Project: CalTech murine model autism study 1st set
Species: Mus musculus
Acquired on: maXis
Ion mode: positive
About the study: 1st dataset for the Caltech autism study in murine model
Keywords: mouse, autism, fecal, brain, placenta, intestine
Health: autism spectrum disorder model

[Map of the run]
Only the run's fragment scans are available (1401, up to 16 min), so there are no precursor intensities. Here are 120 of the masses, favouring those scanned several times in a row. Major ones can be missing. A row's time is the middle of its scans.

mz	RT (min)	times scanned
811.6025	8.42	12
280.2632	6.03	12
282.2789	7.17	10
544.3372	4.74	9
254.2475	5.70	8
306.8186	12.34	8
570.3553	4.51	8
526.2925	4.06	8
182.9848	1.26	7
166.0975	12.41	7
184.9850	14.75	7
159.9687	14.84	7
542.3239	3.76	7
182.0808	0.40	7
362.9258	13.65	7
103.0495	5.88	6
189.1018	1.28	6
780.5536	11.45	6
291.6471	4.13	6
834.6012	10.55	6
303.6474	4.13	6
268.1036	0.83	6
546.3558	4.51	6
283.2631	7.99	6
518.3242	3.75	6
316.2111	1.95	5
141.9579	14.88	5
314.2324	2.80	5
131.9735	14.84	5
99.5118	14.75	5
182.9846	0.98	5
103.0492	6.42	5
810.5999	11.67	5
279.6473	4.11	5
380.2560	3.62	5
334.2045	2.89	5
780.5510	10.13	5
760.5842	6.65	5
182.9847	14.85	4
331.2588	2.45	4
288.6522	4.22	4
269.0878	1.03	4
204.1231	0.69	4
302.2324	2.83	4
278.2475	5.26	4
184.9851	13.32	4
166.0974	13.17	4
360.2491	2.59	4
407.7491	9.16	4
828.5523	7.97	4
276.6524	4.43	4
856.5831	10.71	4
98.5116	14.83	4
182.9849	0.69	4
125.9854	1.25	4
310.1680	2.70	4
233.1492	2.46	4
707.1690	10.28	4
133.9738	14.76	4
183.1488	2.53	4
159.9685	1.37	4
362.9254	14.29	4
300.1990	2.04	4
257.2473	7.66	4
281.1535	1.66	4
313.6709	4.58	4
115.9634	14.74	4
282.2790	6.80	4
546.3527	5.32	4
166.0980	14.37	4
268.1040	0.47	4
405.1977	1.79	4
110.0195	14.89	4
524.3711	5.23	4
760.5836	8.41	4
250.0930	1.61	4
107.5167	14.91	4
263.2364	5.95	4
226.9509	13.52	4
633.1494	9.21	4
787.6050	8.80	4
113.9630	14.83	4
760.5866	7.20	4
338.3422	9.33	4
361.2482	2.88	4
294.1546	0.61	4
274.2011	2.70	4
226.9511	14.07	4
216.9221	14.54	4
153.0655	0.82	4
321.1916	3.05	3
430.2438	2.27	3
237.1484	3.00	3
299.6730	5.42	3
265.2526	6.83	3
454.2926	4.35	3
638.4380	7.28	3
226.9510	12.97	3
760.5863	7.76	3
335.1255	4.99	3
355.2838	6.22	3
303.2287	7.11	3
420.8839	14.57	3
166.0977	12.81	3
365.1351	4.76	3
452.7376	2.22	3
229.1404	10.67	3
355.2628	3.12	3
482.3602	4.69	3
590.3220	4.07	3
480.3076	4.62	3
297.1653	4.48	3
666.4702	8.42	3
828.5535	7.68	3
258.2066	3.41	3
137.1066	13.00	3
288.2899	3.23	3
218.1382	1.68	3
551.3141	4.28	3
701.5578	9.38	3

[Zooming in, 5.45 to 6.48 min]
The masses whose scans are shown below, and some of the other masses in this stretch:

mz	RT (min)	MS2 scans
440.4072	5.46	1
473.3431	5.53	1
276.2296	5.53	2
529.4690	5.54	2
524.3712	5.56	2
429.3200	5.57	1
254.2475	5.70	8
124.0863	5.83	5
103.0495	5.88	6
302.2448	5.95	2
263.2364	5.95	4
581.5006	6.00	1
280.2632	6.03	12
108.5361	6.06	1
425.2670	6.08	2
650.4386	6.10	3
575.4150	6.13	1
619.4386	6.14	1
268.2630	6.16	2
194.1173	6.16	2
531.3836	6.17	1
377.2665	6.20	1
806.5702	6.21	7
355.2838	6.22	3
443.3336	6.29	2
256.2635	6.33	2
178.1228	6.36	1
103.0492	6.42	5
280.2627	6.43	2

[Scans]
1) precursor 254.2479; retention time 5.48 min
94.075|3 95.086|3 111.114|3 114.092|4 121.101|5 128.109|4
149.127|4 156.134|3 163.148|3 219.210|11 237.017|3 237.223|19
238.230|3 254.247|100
Ion formula C16H32NO+; adduct and structure open.

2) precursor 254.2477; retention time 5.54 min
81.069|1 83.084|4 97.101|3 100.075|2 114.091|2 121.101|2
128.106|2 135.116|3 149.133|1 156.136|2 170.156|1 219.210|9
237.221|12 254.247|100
C16H32NO+; most likely C16H31NO as [M+H]+. No structure assigned. Estimated probability 0.90.
Fragment ions:
  254.247: C16H32NO+ (precursor)
  237.221: C16H29O+ (loss of NH3)
  219.210: C16H27+ (loss of H2O + NH3)
  156.136: C9H18NO+ (loss of C7H14)
  135.116: C10H15+
  128.106: C7H14NO+
  121.101: C9H13+
  114.091: C6H12NO+
  100.075: C5H10NO+
  97.101: C7H13+
  83.084: C6H11+
  81.069: C6H9+

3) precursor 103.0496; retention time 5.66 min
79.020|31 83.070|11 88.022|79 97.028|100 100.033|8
Ion formula probably C3H7N2O2+. This scan alone may not settle the call. Some main peaks are unassigned, so the spectrum may be mixed.

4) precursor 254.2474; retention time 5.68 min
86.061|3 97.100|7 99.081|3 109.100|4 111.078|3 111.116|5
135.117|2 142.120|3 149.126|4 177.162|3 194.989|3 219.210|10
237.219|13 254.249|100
Ion formula C16H32NO+; adduct and structure open. Estimated probability 0.97.
Fragment ions:
  254.249: C16H32NO+ (precursor)
  237.219: C16H29O+ (loss of NH3)
  219.210: C16H27+ (loss of H2O + NH3)
  177.162: C13H21+
  111.116: C8H15+
  109.100: C8H13+
  99.081: C6H11O+
  97.100: C7H13+

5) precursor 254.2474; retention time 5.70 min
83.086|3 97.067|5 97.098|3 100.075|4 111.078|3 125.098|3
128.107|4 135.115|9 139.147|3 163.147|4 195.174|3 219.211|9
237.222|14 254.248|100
Tentatively the lipid FA 16:1 amide (C16H31NO, [M+H]+). Estimated probability 0.58.
Fragment ions:
  254.248: C16H32NO+ (precursor)
  237.222: C16H29O+ (loss of NH3)
  219.211: C16H27+ (loss of H2O + NH3)
  195.174: C13H23O+ (loss of C3H9N)
  139.147: C10H19+
  135.115: C10H15+
  128.107: C7H14NO+
  100.075: C5H10NO+
  83.086: C6H11+

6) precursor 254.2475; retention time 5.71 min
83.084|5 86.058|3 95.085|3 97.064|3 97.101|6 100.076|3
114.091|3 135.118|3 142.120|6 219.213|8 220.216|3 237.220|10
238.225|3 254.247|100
Likely the lipid FA 16:1 amide (C16H31NO, [M+H]+). Estimated probability 0.75.
Fragment ions:
  254.247: C16H32NO+ (precursor)
  237.220: C16H29O+ (loss of NH3)
  114.091: C6H12NO+
  100.076: C5H10NO+
  97.101: C7H13+
  97.064: C6H9O+
  95.085: C7H11+
  83.084: C6H11+

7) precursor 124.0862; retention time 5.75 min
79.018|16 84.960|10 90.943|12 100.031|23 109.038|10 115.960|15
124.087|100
Ion formula probably C6H10N3+. This scan alone may not settle the call.

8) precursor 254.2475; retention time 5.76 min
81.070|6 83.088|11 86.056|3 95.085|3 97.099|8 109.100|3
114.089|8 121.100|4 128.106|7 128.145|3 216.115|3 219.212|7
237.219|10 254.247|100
Ion formula C16H32NO+; adduct and structure open. This scan alone may not settle the call.

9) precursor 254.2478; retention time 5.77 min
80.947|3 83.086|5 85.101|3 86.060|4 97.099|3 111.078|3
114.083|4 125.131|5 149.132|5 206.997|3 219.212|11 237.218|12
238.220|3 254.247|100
Ion formula probably C16H32NO+.

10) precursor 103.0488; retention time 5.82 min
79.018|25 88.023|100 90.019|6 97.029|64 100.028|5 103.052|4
No confident match or formula.

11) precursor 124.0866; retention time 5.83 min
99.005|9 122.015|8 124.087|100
Ion formula probably C6H10N3+. This scan alone may not settle the call.

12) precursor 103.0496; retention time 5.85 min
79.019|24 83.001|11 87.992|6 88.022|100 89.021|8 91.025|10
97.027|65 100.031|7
Ion formula probably C3H7N2O2+. This scan alone may not settle the call. Some main peaks are unassigned, so the spectrum may be mixed.

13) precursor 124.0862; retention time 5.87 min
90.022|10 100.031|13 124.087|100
Ion formula probably C6H10N3+. This scan alone may not settle the call.

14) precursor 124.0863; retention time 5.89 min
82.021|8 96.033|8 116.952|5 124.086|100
Ion formula probably C6H10N3+.

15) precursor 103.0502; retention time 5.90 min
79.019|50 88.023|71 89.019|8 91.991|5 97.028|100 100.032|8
Ion formula probably C3H7N2O2+. Some main peaks are unassigned, so the spectrum may be mixed.

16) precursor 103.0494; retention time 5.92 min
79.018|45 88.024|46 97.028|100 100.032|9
Ion formula probably C3H7N2O2+. This scan alone may not settle the call. Some main peaks are unassigned, so the spectrum may be mixed.

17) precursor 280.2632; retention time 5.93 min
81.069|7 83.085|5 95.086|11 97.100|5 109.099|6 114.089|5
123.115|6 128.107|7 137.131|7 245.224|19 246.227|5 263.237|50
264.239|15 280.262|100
Likely the lipid FA 18:2 amide (C18H33NO, [M+H]+). Estimated probability 0.72.
Fragment ions:
  280.262: C18H34NO+ (precursor)
  263.237: C18H31O+ (loss of NH3)
  245.224: C18H29+ (loss of H2O + NH3)
  137.131: C10H17+
  128.107: C7H14NO+
  123.115: C9H15+
  97.100: C7H13+
  95.086: C7H11+
  83.085: C6H11+
  81.069: C6H9+

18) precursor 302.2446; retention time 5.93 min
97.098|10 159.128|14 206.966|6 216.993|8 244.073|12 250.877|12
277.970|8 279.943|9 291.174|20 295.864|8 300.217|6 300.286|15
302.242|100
Appears at about the same time as scan 17, and the two masses fit one molecule, C18H33NO, as [M+H]+ there and [M+Na]+ here. So this ion is probably C18H33NNaO+.

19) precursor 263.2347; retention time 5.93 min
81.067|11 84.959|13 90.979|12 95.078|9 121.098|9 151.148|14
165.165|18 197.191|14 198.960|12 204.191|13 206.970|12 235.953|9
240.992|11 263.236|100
Elutes with scan 17, and the two masses fit one molecule, C18H33NO, as [M+H]+ there and [M+H-NH3]+ here. The ion is then C18H31O+.

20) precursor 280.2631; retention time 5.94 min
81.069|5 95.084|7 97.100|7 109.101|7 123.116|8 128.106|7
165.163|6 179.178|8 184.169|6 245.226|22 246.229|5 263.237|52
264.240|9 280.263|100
Tentatively the lipid FA 18:2 amide (C18H33NO, [M+H]+). Estimated probability 0.70.
Fragment ions:
  280.263: C18H34NO+ (precursor)
  263.237: C18H31O+ (loss of NH3)
  245.226: C18H29+ (loss of H2O + NH3)
  184.169: C11H22NO+ (loss of C7H12)
  179.178: C13H23+
  165.163: C12H21+
  128.106: C7H14NO+
  123.116: C9H15+
  109.101: C8H13+
  97.100: C7H13+
  95.084: C7H11+
  81.069: C6H9+

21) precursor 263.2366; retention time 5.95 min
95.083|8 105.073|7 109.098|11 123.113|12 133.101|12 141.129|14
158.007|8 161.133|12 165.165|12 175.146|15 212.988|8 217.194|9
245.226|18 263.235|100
Elutes with scan 17, and together they fit one molecule, C18H33NO, as [M+H]+ there and [M+H-NH3]+ here. The ion is then C18H31O+.

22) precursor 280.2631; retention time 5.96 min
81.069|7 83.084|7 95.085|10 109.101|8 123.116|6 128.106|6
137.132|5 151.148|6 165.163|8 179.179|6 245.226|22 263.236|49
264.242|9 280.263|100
Tentatively the lipid FA 18:2 amide (C18H33NO, [M+H]+). Estimated probability 0.70.
Fragment ions:
  280.263: C18H34NO+ (precursor)
  263.236: C18H31O+ (loss of NH3)
  245.226: C18H29+ (loss of H2O + NH3)
  179.179: C13H23+
  165.163: C12H21+
  151.148: C11H19+
  137.132: C10H17+
  128.106: C7H14NO+
  123.116: C9H15+
  109.101: C8H13+
  95.085: C7H11+
  83.084: C6H11+
  81.069: C6H9+

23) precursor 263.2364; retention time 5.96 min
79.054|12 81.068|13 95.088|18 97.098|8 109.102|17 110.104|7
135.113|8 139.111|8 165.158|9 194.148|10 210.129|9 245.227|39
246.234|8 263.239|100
Comes out with scan 17, and the two masses fit one molecule, C18H33NO, as [M+H]+ there and [M+H-NH3]+ here. Going by this scan only: By mass alone: 109.102 C8H13+, 79.054 C6H7+.

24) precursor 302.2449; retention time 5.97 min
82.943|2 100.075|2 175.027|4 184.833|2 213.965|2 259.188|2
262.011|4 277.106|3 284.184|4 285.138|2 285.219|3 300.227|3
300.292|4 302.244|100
Elutes with scan 17, and the two masses fit one molecule, C18H33NO, as [M+H]+ there and [M+Na]+ here. The ion is then C18H33NNaO+.

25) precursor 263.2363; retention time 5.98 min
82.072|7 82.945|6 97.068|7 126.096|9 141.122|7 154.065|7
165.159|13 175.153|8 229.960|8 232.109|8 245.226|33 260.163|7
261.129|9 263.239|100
Elutes with scan 17, and together they fit one molecule, C18H33NO, as [M+H]+ there and [M+H-NH3]+ here. Without that clue: Unknown.

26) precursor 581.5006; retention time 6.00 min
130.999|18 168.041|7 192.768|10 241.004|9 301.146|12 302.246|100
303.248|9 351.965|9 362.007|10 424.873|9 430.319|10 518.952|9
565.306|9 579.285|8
Comes out with scan 17, and the two masses fit one molecule, C18H33NO, as [M+H]+ there and [2M+Na]+ here. Likely the lipid FA 18:2 amide (C18H33NO, [2M+Na]+). Another ion of the same compound would help confirm this. Estimated probability 0.74.
Fragment ions:
  302.246: C20H32NO+

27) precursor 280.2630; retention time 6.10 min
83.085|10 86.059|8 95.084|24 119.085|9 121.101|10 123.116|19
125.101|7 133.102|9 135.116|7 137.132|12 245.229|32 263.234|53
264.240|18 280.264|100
Likely the lipid FA 18:2 amide (C18H33NO, [M+H]+). Estimated probability 0.73.
Fragment ions:
  280.264: C18H34NO+ (precursor)
  263.234: C18H31O+ (loss of NH3)
  137.132: C10H17+
  135.116: C10H15+
  123.116: C9H15+
  121.101: C9H13+
  119.085: C9H11+
  95.084: C7H11+
  86.059: C4H8NO+
  83.085: C6H11+

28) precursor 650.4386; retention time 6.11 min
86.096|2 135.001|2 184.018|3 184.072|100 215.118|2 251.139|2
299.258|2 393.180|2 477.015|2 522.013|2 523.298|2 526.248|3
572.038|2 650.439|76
C33H65NO9P+; most likely C33H64NO9P as [M+H]+. No structure assigned. Estimated probability 0.92. Likely class: Glycerophospholipids.
Fragment ions:
  650.439: C33H65NO9P+ (precursor)
  184.072: C5H15NO4P+

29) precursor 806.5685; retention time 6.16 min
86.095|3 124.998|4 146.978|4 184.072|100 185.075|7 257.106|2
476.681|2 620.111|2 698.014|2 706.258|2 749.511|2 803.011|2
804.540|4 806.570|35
C46H81NO8P+; most likely C46H80NO8P as [M+H]+. No structure assigned. This scan alone may not settle the call. Estimated probability 0.88.
Fragment ions:
  806.570: C46H81NO8P+ (precursor)
  184.072: C5H15NO4P+

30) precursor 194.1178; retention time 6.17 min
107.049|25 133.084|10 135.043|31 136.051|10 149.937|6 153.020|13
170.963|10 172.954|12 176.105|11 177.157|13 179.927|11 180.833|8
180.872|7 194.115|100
C11H16NO2+; most likely C11H15NO2 as [M+H]+. No structure assigned.

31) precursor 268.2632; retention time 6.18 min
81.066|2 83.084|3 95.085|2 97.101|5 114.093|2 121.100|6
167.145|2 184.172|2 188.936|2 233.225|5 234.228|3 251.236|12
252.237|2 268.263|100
Ion formula C17H34NO+; adduct and structure open.

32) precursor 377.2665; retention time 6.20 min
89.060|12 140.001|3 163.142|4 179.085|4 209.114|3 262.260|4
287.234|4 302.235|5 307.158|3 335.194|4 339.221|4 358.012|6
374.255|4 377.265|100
Neutral losses: C2H5NO2 to 302.235. By mass alone: 89.060 C4H9O2+.

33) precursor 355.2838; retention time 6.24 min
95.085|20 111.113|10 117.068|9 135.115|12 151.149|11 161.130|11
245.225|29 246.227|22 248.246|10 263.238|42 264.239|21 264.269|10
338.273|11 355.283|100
Ion formula probably C21H39O4+. This scan alone may not settle the call.

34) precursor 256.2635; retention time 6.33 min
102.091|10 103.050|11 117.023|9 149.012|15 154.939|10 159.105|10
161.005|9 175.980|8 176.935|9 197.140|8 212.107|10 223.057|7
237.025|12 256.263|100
Ion formula probably C16H34NO+. This scan alone may not settle the call.

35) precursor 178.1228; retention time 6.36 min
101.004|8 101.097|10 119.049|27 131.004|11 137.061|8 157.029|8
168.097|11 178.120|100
Ion formula probably C11H16NO+.

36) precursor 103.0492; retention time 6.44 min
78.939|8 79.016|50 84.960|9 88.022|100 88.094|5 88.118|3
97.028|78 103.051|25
Ion formula probably C3H7N2O2+. This scan alone may not settle the call. Some main peaks are unassigned, so the spectrum may be mixed.

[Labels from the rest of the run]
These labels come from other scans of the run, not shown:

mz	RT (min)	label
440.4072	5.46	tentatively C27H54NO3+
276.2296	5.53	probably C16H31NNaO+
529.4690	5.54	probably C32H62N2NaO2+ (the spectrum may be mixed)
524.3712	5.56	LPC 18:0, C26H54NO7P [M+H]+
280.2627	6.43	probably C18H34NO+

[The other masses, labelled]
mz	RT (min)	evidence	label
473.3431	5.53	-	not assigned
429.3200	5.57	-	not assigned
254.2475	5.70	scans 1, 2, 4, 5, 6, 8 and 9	likely FA 16:1 amide, C16H31NO [M+H]+, usually a lab contaminant
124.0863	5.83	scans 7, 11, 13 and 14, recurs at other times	tentatively C6H10N3+ (perhaps background, or a peak's tail)
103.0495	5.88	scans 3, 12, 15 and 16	tentatively C3H7N2O2+ (the spectrum may be mixed)
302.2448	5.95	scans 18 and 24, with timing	probably [M+Na]+ of the molecule that gives 280.2632 (likely FA 18:2 amide)
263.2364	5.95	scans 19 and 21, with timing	probably [M+H-NH3]+ of the molecule that gives 280.2632 (likely FA 18:2 amide)
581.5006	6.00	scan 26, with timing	probably [2M+Na]+ of the molecule that gives 280.2632 (likely FA 18:2 amide)
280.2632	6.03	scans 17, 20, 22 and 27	likely FA 18:2 amide, C18H33NO [M+H]+
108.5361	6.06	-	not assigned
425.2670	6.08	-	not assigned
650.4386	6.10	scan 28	probably C33H64NO9P [M+H]+
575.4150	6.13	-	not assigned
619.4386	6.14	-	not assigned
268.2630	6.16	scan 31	probably C17H34NO+
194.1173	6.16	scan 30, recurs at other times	probably C11H15NO2 [M+H]+ (perhaps background, or a peak's tail)
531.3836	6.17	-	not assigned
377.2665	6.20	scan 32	not assigned
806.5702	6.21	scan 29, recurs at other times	probably C46H80NO8P [M+H]+ (perhaps background, or a peak's tail)
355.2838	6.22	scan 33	tentatively C21H39O4+
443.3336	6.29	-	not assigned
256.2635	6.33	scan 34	tentatively C16H34NO+
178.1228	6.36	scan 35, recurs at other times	tentatively C11H16NO+ (perhaps background, or a peak's tail)
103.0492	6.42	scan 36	tentatively C3H7N2O2+ (the spectrum may be mixed)

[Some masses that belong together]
- At 6.03 min, 4 masses probably come from one molecule, likely FA 18:2 amide (C18H33NO): 280.2632 [M+H]+, 302.2448 [M+Na]+, 581.5006 [2M+Na]+ and 263.2364 [M+H-NH3]+.